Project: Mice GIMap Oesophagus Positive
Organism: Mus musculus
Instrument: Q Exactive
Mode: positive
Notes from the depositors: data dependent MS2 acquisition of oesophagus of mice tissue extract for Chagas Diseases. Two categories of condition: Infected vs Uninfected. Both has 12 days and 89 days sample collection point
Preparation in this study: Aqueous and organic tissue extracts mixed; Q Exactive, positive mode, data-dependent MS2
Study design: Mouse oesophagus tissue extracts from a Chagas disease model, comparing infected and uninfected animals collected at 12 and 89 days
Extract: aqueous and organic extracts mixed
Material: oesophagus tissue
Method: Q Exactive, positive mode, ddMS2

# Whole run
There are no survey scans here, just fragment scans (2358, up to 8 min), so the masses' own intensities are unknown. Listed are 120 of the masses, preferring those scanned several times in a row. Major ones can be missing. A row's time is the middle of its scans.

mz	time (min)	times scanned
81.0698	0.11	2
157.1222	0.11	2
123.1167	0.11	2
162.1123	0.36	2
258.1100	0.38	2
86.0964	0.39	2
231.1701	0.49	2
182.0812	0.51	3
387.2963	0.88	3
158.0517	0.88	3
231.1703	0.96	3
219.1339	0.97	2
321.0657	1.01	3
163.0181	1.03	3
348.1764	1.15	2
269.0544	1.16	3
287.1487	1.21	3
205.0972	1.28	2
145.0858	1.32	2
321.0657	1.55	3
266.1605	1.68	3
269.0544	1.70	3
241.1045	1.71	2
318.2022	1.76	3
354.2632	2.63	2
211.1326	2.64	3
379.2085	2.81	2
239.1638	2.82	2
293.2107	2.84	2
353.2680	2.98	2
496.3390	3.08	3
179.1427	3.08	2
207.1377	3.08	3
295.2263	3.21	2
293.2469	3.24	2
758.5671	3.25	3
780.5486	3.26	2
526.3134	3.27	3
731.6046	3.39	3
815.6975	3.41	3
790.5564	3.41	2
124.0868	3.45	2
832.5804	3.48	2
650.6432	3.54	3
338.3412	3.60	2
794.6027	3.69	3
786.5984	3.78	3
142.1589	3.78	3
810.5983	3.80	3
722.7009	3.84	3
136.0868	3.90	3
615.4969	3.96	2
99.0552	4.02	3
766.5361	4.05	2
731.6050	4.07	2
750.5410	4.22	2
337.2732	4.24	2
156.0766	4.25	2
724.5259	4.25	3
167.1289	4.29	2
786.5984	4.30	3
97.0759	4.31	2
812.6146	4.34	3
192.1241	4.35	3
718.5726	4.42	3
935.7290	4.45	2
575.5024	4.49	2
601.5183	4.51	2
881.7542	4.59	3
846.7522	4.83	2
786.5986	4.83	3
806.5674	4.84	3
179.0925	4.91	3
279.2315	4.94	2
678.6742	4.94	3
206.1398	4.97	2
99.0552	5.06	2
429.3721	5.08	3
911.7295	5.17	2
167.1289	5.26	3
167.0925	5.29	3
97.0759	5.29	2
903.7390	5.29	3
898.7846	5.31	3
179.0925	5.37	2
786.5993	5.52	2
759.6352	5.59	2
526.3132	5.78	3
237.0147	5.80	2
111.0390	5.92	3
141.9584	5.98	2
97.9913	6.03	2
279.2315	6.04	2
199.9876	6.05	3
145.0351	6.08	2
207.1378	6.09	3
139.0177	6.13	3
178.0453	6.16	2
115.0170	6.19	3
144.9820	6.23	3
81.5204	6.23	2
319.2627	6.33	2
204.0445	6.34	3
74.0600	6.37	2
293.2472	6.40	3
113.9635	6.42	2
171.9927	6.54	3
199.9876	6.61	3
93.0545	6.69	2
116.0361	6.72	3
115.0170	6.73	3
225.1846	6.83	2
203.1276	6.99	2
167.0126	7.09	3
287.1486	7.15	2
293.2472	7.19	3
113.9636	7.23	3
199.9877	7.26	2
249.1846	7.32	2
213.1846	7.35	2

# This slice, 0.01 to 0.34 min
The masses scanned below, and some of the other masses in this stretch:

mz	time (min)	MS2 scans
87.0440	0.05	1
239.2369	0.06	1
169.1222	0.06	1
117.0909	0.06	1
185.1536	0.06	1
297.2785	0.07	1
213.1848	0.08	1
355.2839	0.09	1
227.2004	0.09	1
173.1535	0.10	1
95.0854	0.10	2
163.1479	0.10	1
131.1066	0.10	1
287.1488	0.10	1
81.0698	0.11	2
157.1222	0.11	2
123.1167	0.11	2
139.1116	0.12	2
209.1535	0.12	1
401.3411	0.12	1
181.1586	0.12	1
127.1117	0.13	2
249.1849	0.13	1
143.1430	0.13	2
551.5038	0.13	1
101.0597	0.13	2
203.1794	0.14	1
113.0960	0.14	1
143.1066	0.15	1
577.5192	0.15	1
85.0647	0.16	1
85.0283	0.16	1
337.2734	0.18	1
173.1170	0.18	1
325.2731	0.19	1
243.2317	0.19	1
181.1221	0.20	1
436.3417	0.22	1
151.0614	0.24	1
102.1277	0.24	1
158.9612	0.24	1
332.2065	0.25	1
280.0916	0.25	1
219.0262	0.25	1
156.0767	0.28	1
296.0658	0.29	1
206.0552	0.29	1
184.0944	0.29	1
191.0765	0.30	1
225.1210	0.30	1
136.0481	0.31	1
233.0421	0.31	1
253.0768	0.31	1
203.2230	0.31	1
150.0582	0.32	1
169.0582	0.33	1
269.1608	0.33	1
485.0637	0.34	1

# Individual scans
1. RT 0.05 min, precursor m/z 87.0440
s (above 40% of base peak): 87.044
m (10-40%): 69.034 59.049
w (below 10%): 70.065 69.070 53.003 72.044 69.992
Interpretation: Mass differences fit H2O to 69.034, CO to 59.049. Low-mass fragments fit 69.034 C4H5O+, 59.049 C3H7O+.

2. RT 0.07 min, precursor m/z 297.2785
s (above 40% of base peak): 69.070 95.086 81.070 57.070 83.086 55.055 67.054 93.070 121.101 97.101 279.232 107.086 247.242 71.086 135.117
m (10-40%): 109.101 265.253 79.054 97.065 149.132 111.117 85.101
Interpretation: A weak lead: FA 18:1 methyl ester, C19H36O2, [M+H]+.
Assigned peaks: 55.055 C4H7+; 57.070 C4H9+; 67.054 C5H7+; 69.070 C5H9+; 71.086 C5H11+; 79.054 C6H7+; 81.070 C6H9+; 83.086 C6H11+; 85.101 C6H13+; 93.070 C7H9+; 95.086 C7H11+; 97.065 C6H9O+; 97.101 C7H13+; 107.086 C8H11+; 109.101 C8H13+; 111.117 C8H15+; 135.117 C10H15+; 149.132 C11H17+; 247.242 C18H31+; 265.253 C18H33O+ (loss of CH4O)

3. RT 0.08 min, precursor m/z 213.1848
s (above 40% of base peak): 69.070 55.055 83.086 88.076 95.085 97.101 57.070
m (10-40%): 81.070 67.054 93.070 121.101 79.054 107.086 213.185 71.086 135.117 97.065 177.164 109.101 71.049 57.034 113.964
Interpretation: Composition C13H25O2+; not identified further.
Assigned peaks: 55.055 C4H7+; 57.034 C3H5O+; 57.070 C4H9+; 67.054 C5H7+; 69.070 C5H9+; 71.049 C4H7O+; 71.086 C5H11+; 79.054 C6H7+; 81.070 C6H9+; 83.086 C6H11+; 93.070 C7H9+; 95.085 C7H11+; 97.065 C6H9O+; 97.101 C7H13+; 107.086 C8H11+; 109.101 C8H13+; 135.117 C10H15+; 177.164 C13H21+ (loss of 2 H2O); 213.185 precursor

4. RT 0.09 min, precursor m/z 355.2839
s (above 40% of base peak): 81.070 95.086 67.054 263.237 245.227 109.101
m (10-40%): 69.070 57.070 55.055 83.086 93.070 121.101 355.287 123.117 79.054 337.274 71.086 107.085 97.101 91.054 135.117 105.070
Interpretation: C21H39O4+; most likely C21H38O4 as [M+H]+. No structure assigned.
Assigned peaks: 55.055 C4H7+; 57.070 C4H9+; 67.054 C5H7+; 69.070 C5H9+; 71.086 C5H11+; 79.054 C6H7+; 81.070 C6H9+; 83.086 C6H11+; 91.054 C7H7+; 93.070 C7H9+; 95.086 C7H11+; 97.101 C7H13+; 105.070 C8H9+; 107.085 C8H11+; 109.101 C8H13+; 123.117 C9H15+; 135.117 C10H15+; 245.227 C18H29+; 263.237 C18H31O+ (loss of C3H8O3); 337.274 C21H37O3+ (loss of H2O); 355.287 precursor

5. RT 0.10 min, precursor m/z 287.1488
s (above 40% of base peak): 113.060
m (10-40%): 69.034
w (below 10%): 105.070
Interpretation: [M+H]+ of C14H22O6; best candidate, uncertain: C=C(C)C(=O)OCCOCCOCCOC(=O)C(=C)C.
Assigned peaks: 69.034 C4H5O+; 105.070 C8H9+; 113.060 C6H9O2+
Chance of each structure for C14H22O6 [M+H]+: C=C(C)C(=O)OCCOCCOCCOC(=O)C(=C)C, p=0.55; something else, p=0.45

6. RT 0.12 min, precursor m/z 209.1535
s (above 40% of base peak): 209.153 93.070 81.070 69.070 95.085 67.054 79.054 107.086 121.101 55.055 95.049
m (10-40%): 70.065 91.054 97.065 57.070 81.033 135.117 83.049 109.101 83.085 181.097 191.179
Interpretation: Low-mass fragments fit 135.117 C10H15+, 109.101 C8H13+, 107.086 C8H11+, 97.065 C6H9O+, 95.085 C7H11+, 95.049 C6H7O+, 93.070 C7H9+, 91.054 C7H7+, 83.085 C6H11+, 83.049 C5H7O+, 81.070 C6H9+, 81.033 C5H5O+, 79.054 C6H7+, 69.070 C5H9+, 67.054 C5H7+, 57.070 C4H9+, 55.055 C4H7+. Possible markers: 91.054 (benzyl or tropylium).

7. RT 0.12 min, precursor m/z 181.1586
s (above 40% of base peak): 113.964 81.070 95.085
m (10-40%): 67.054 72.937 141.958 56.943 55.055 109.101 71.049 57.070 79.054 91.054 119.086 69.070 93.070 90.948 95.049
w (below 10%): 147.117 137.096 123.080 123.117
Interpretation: C12H21O+; most likely C12H20O as [M+H]+. No structure assigned.
Assigned peaks: 55.055 C4H7+; 57.070 C4H9+; 67.054 C5H7+; 69.070 C5H9+; 71.049 C4H7O+; 79.054 C6H7+; 81.070 C6H9+; 91.054 C7H7+; 93.070 C7H9+ (loss of C5H12O); 95.049 C6H7O+ (loss of C6H14); 95.085 C7H11+ (loss of C5H10O); 109.101 C8H13+ (loss of C4H8O); 119.086 C9H11+; 123.080 C8H11O+ (loss of C4H10); 123.117 C9H15+ (loss of C3H6O); 137.096 C9H13O+ (loss of C3H8); 147.117 C11H15+

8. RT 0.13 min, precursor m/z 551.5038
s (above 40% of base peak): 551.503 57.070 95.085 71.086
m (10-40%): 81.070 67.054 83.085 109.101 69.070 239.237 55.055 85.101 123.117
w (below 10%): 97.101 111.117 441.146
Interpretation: Ion formula probably C35H67O4+.
Assigned peaks: 55.055 C4H7+; 57.070 C4H9+; 67.054 C5H7+; 69.070 C5H9+; 71.086 C5H11+; 81.070 C6H9+; 83.085 C6H11+; 85.101 C6H13+; 95.085 C7H11+; 97.101 C7H13+; 109.101 C8H13+; 111.117 C8H15+; 123.117 C9H15+; 239.237 C16H31O+; 551.503 precursor

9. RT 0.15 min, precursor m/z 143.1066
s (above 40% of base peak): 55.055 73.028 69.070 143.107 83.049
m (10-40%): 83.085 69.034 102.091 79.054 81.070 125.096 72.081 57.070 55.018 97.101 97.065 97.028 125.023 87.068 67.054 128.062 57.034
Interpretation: C8H15O2+; most likely C8H14O2 as [M+H]+. No structure assigned.
Assigned peaks: 55.018 C3H3O+ (loss of C5H12O); 55.055 C4H7+ (loss of C4H8O2); 57.034 C3H5O+ (loss of C5H10O); 57.070 C4H9+ (loss of C4H6O2); 67.054 C5H7+ (loss of C3H8O2); 69.034 C4H5O+ (loss of C4H10O); 69.070 C5H9+ (loss of C3H6O2); 73.028 C3H5O2+ (loss of C5H10); 79.054 C6H7+; 81.070 C6H9+ (loss of C2H6O2); 83.049 C5H7O+ (loss of C3H8O); 83.085 C6H11+ (loss of C2H4O2); 97.065 C6H9O+ (loss of C2H6O); 97.101 C7H13+ (loss of CH2O2); 125.096 C8H13O+ (loss of H2O); 143.107 precursor
Chance of each structure for C8H14O2 [M+H]+: gamma-Octanolactone, CCCCC1CCC(=O)O1, p=0.21; CCCC1CCCC(=O)O1, p=0.15; 5-butan-2-yloxolan-2-one, CCC(C)C1CCC(=O)O1, p=0.03; something else, p=0.61

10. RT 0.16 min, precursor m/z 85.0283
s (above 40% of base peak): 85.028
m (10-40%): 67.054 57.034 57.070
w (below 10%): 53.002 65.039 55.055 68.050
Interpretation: Composition C4H5O2+; not identified further. May be an in-source fragment.

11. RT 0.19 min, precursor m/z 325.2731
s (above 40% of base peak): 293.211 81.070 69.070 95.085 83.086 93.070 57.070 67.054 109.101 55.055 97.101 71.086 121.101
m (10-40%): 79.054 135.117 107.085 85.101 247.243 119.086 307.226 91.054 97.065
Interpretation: Composition C20H37O3+; not identified further. Class: Glycerolipids.
Assigned peaks: 55.055 C4H7+; 57.070 C4H9+; 67.054 C5H7+; 69.070 C5H9+; 71.086 C5H11+; 79.054 C6H7+; 81.070 C6H9+; 83.086 C6H11+; 85.101 C6H13+; 91.054 C7H7+; 93.070 C7H9+; 95.085 C7H11+; 97.065 C6H9O+; 97.101 C7H13+; 107.085 C8H11+; 109.101 C8H13+; 119.086 C9H11+; 135.117 C10H15+; 247.243 C18H31+ (loss of C2H6O3)

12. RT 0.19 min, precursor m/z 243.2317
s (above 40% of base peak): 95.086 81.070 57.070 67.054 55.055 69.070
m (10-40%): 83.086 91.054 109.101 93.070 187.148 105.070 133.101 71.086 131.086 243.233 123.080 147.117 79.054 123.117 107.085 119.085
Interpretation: Tentatively Pentadecanoic acid, CCCCCCCCCCCCCCC(=O)O or a related isomer (C15H30O2, [M+H]+).
Assigned peaks: 55.055 C4H7+; 57.070 C4H9+; 67.054 C5H7+; 69.070 C5H9+; 71.086 C5H11+; 79.054 C6H7+; 81.070 C6H9+; 83.086 C6H11+; 93.070 C7H9+; 95.086 C7H11+; 107.085 C8H11+; 109.101 C8H13+; 123.117 C9H15+; 243.233 precursor
Chance of each structure for C15H30O2 [M+H]+: Pentadecanoic acid, CCCCCCCCCCCCCCC(=O)O, p=0.17; something else, p=0.83

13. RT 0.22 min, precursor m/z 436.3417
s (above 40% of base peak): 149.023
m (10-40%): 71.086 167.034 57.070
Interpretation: C26H46NO4+; most likely C26H42O4 as [M+NH4]+. No structure assigned. Class: Benzene and substituted derivatives.
Assigned peaks: 57.070 C4H9+; 71.086 C5H11+; 149.023 C8H5O3+; 167.034 C8H7O4+
Chance of each structure for C26H42O4 [M+NH4]+: Dinonyl phthalate, CCCCCCCCCOC(=O)c1ccccc1C(=O)OCCCCCCCCC, p=0.11; Octyl decyl phthalate, CCCCCCCCCCOC(=O)c1ccccc1C(=O)OCCCCCCCC, p=0.05; 1-O-heptyl 2-O-undecyl benzene-1,2-dicarboxylate, CCCCCCCCCCCOC(=O)c1ccccc1C(=O)OCCCCCCC, p=0.04; bis(2-ethylheptyl) benzene-1,2-dicarboxylate, CCCCCC(CC)COC(=O)c1ccccc1C(=O)OCC(CC)CCCCC, p=0.03; something else, p=0.77

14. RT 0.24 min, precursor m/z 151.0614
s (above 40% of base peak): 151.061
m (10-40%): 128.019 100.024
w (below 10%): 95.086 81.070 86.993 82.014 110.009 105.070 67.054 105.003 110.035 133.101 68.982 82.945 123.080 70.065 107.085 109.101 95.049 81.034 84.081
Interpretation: C6H7N4O+; most likely C6H6N4O as [M+H]+. No structure assigned.

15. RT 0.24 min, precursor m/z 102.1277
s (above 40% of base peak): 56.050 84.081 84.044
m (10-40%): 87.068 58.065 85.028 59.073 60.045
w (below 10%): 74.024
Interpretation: C6H16N+; most likely C6H15N as [M+H]+. No structure assigned.

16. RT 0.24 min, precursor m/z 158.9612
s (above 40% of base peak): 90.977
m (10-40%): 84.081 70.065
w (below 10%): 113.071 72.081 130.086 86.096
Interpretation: Reads as iron adduct ion (FeC3H5NO3+). This scan alone may not settle the call.

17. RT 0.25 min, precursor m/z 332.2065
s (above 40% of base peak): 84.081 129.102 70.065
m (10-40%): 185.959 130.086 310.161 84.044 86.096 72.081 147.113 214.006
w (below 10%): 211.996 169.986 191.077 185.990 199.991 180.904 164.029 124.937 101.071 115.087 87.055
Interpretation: Low-mass fragments fit 147.113 C6H15N2O2+, 130.086 C6H12NO2+, 129.102 C6H13N2O+, 115.087 C5H11N2O+, 101.071 C4H9N2O+, 87.055 C3H7N2O+, 86.096 C5H12N+, 84.081 C5H10N+, 84.044 C4H6NO+, 72.081 C4H10N+, 70.065 C4H8N+. Possible markers: 86.096 (leucine or isoleucine immonium), 84.081 (lysine or pipecolate immonium), 84.044 (glutamate or glutamine fragment).

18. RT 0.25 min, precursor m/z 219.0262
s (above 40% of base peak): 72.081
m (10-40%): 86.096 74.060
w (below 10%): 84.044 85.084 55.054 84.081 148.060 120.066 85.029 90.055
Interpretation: Low-mass fragments fit 85.029 C4H5O2+, 84.044 C4H6NO+, 74.060 C3H8NO+.

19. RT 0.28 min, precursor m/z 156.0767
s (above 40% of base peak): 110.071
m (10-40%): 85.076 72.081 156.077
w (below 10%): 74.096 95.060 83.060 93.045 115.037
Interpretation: Likely histidine, NC(Cc1c[nH]cn1)C(=O)O (C6H9N3O2, [M+H]+).
Assigned peaks: 72.081 C4H10N+ (loss of C2N2O2); 83.060 C4H7N2+ (loss of C2H3NO2); 85.076 C4H9N2+ (loss of C2HNO2); 93.045 C5H5N2+ (loss of CH5NO2); 95.060 C5H7N2+ (loss of CH3NO2); 110.071 C5H8N3+ histidine immonium; 156.077 precursor
Chance of each structure for C6H9N3O2 [M+H]+: histidine, NC(Cc1c[nH]cn1)C(=O)O, p=0.87; something else, p=0.13

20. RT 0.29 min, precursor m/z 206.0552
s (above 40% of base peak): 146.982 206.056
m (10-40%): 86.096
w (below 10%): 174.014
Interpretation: Likely Phosphocholine, C[N+](C)(C)CCOP(=O)([O-])O (C5H14NO4P, [M+Na]+).
Assigned peaks: 86.096 C5H12N+; 146.982 C2H5NaO4P+ (loss of C3H9N); 206.056 precursor
Chance of each structure for C5H14NO4P [M+Na]+: Phosphocholine, C[N+](C)(C)CCOP(=O)([O-])O, p=0.89; something else, p=0.11

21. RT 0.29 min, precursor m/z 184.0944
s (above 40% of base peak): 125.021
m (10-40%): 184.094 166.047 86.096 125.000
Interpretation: C7H15NNaO3+; most likely C7H15NO3 as [M+Na]+. No structure assigned. This ion alone may not settle the call.
Assigned peaks: 86.096 C5H12N+ (loss of C2H3NaO3); 125.021 C4H6NaO3+ (loss of C3H9N); 184.094 precursor

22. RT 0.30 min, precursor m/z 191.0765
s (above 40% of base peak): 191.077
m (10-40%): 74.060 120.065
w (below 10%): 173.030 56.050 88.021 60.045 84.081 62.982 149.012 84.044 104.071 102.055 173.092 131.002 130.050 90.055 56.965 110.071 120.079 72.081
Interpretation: Low-mass fragments fit 120.065 C4H10NO3+, 90.055 C3H8NO2+, 60.045 C2H6NO+.

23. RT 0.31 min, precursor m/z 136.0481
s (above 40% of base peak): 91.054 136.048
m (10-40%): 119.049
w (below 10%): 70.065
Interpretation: Ion formula probably C4H7N3NaO+. This ion alone may not settle the call.

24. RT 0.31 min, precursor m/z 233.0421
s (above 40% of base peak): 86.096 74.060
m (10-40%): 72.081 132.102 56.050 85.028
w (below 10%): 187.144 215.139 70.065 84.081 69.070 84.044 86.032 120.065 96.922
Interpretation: Low-mass fragments fit 85.028 C4H5O2+, 84.081 C5H10N+, 74.060 C3H8NO+, 72.081 C4H10N+, 70.065 C4H8N+, 56.050 C3H6N+.

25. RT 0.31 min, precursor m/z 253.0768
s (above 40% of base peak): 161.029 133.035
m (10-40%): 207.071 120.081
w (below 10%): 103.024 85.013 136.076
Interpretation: Mass differences fit CH2O2 to 207.071. Low-mass fragments fit 120.081 C8H10N+.

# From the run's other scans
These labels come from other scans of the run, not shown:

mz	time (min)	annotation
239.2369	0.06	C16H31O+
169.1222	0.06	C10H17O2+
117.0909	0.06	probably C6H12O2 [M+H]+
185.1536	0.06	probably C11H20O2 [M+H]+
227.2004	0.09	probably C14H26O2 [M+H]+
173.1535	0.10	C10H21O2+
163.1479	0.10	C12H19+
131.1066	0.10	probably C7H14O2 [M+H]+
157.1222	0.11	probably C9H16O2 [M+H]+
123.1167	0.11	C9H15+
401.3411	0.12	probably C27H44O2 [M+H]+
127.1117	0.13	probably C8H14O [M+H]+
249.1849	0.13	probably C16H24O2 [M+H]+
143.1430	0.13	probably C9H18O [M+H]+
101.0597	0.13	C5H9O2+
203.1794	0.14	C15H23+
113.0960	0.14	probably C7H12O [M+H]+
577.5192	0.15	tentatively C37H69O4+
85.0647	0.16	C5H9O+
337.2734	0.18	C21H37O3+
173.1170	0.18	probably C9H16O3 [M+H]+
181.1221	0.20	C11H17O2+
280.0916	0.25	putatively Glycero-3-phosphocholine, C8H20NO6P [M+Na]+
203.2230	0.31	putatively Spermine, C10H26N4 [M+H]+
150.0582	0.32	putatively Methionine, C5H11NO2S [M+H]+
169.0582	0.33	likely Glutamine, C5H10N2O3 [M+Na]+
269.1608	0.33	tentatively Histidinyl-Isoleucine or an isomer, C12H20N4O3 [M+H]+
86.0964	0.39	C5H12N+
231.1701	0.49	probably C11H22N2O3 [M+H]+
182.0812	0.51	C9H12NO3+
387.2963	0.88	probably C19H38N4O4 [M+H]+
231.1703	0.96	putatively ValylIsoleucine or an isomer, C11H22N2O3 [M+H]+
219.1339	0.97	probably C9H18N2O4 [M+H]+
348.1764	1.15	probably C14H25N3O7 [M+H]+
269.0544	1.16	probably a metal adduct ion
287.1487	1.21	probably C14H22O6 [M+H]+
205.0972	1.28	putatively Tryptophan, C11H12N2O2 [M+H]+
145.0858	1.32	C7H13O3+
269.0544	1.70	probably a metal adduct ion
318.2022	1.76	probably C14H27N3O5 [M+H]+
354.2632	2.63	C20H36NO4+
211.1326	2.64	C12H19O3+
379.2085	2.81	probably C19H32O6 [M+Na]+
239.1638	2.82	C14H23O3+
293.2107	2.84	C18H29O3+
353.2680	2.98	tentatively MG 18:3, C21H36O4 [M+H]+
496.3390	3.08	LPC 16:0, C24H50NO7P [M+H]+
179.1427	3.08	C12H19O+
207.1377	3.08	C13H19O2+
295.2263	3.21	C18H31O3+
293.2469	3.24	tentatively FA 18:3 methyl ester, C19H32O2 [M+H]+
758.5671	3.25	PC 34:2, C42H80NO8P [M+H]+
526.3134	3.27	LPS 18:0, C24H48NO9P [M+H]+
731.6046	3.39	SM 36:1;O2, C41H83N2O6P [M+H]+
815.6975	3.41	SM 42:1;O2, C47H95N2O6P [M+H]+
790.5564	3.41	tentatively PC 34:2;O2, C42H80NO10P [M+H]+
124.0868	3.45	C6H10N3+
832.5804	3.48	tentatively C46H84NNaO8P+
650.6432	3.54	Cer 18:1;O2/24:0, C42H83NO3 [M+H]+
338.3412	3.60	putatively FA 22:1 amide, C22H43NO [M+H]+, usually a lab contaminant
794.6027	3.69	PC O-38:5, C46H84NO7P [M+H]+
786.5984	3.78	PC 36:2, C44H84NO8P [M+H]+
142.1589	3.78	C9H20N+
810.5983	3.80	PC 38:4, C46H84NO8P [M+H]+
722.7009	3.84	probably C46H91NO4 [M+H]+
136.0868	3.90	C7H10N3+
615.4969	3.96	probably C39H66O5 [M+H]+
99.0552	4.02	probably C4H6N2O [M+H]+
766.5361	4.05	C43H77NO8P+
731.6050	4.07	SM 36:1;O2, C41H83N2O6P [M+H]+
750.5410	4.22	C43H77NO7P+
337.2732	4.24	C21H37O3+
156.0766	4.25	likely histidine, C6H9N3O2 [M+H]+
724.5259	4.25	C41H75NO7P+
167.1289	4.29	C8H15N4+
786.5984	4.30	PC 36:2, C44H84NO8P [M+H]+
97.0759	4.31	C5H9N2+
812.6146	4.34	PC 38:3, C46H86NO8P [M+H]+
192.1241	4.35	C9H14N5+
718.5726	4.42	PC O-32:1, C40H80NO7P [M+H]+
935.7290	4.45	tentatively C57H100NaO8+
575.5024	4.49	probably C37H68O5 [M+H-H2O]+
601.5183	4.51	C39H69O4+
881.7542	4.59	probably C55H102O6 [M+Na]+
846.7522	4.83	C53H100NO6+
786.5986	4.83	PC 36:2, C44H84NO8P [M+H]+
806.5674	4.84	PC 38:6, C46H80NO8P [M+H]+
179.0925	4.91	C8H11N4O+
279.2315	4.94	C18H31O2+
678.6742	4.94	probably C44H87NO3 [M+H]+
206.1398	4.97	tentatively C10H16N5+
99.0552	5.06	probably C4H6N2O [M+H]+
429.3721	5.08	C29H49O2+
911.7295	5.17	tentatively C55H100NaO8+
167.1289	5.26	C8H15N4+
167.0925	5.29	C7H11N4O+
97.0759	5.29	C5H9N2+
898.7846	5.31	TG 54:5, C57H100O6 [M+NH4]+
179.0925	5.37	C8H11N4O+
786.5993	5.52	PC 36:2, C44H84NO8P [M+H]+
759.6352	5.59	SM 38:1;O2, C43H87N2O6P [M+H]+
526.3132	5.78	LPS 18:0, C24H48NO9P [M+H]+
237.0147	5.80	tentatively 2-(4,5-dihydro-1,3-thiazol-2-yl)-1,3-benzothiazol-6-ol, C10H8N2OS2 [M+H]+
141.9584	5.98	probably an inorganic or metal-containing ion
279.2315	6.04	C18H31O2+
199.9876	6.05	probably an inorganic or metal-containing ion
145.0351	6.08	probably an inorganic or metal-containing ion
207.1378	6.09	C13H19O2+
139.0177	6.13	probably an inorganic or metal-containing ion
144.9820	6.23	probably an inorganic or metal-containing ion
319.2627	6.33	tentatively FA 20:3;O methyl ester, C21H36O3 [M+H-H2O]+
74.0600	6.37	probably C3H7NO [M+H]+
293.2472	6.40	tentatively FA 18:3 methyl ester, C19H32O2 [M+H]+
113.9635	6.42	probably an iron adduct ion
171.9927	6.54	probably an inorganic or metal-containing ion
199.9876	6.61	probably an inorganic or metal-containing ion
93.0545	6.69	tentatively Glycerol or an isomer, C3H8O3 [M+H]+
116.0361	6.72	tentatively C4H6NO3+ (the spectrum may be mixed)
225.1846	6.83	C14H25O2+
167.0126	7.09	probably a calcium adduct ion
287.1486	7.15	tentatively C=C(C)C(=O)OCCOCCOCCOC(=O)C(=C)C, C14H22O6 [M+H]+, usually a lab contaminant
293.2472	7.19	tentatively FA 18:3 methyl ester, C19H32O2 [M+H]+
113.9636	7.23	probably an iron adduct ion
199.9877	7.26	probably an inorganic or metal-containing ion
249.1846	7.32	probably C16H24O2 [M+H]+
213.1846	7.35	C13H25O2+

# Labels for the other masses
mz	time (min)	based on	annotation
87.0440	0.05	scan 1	not assigned
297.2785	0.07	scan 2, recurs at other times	tentatively FA 18:1 methyl ester, C19H36O2 [M+H]+ (perhaps background, or a peak's tail)
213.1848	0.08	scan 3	C13H25O2+
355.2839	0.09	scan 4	probably C21H38O4 [M+H]+
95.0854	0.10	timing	probably [M+H-2H2O]+ of the molecule that gives 131.1066 (C7H14O2)
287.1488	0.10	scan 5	tentatively C=C(C)C(=O)OCCOCCOCCOC(=O)C(=C)C, C14H22O6 [M+H]+, usually a lab contaminant
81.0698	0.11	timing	probably [M+H-2H2O]+ of the molecule that gives 117.0909 (C6H12O2)
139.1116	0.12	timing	probably [M+H-H2O]+ of the molecule that gives 157.1222 (C9H16O2)
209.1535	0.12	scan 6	not assigned
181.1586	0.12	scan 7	probably C12H20O [M+H]+
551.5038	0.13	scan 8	tentatively C35H67O4+
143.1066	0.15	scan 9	probably C8H14O2 [M+H]+
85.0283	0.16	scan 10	probably C4H5O2+
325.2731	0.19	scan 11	C20H37O3+
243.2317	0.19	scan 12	tentatively Pentadecanoic acid or an isomer, C15H30O2 [M+H]+
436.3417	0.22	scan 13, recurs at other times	probably C26H42O4 [M+NH4]+ (perhaps background, or a peak's tail)
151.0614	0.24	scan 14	probably C6H6N4O [M+H]+
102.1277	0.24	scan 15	probably C6H15N [M+H]+
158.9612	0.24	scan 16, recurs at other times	probably an iron adduct ion (perhaps background, or a peak's tail)
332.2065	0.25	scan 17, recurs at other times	not assigned (perhaps background, or a peak's tail)
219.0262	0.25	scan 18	not assigned
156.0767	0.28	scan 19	likely histidine, C6H9N3O2 [M+H]+
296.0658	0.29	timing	probably [M+K]+ of the molecule that gives 280.0916 (putatively Glycero-3-phosphocholine)
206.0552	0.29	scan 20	likely Phosphocholine, C5H14NO4P [M+Na]+
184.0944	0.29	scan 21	probably C7H15NO3 [M+Na]+
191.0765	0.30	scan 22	not assigned
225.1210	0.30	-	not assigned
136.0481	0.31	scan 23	tentatively C4H7N3NaO+
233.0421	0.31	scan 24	not assigned
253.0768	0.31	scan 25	not assigned
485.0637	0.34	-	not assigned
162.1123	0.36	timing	probably [M+H]+ of the molecule that gives 184.0944 (C7H15NO3)
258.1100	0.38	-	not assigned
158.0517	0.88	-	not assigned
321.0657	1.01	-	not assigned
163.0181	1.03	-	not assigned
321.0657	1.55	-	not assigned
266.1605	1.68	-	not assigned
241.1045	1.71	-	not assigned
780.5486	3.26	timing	probably [M+Na]+ of the molecule that gives 758.5671 (PC 34:2)
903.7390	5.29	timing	probably [M+Na]+ of the molecule that gives 898.7846 (TG 54:5)
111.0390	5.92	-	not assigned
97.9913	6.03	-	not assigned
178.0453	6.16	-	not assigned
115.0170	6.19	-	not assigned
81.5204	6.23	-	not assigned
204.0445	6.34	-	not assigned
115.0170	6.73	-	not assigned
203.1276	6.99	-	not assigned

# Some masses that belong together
- At 0.06 min, 2 masses probably come from one molecule, C6H12O2: 117.0909 [M+H]+ and 81.0698 [M+H-2H2O]+.
- At 0.10 min, 2 masses probably come from one molecule, C7H14O2: 131.1066 [M+H]+ and 95.0854 [M+H-2H2O]+.
- At 0.11 min, 2 masses probably come from one molecule, C9H16O2: 157.1222 [M+H]+ and 139.1116 [M+H-H2O]+.
- At 0.25 min, 2 masses probably come from one molecule, putatively Glycero-3-phosphocholine (C8H20NO6P): 280.0916 [M+Na]+ and 296.0658 [M+K]+.
- At 0.29 min, 2 masses probably come from one molecule, C7H15NO3: 184.0944 [M+Na]+ and 162.1123 [M+H]+.
- At 3.25 min, 2 masses probably come from one molecule, PC 34:2 (C42H80NO8P): 758.5671 [M+H]+ and 780.5486 [M+Na]+.
- At 5.31 min, 2 masses probably come from one molecule, TG 54:5 (C57H100O6): 898.7846 [M+NH4]+ and 903.7390 [M+Na]+.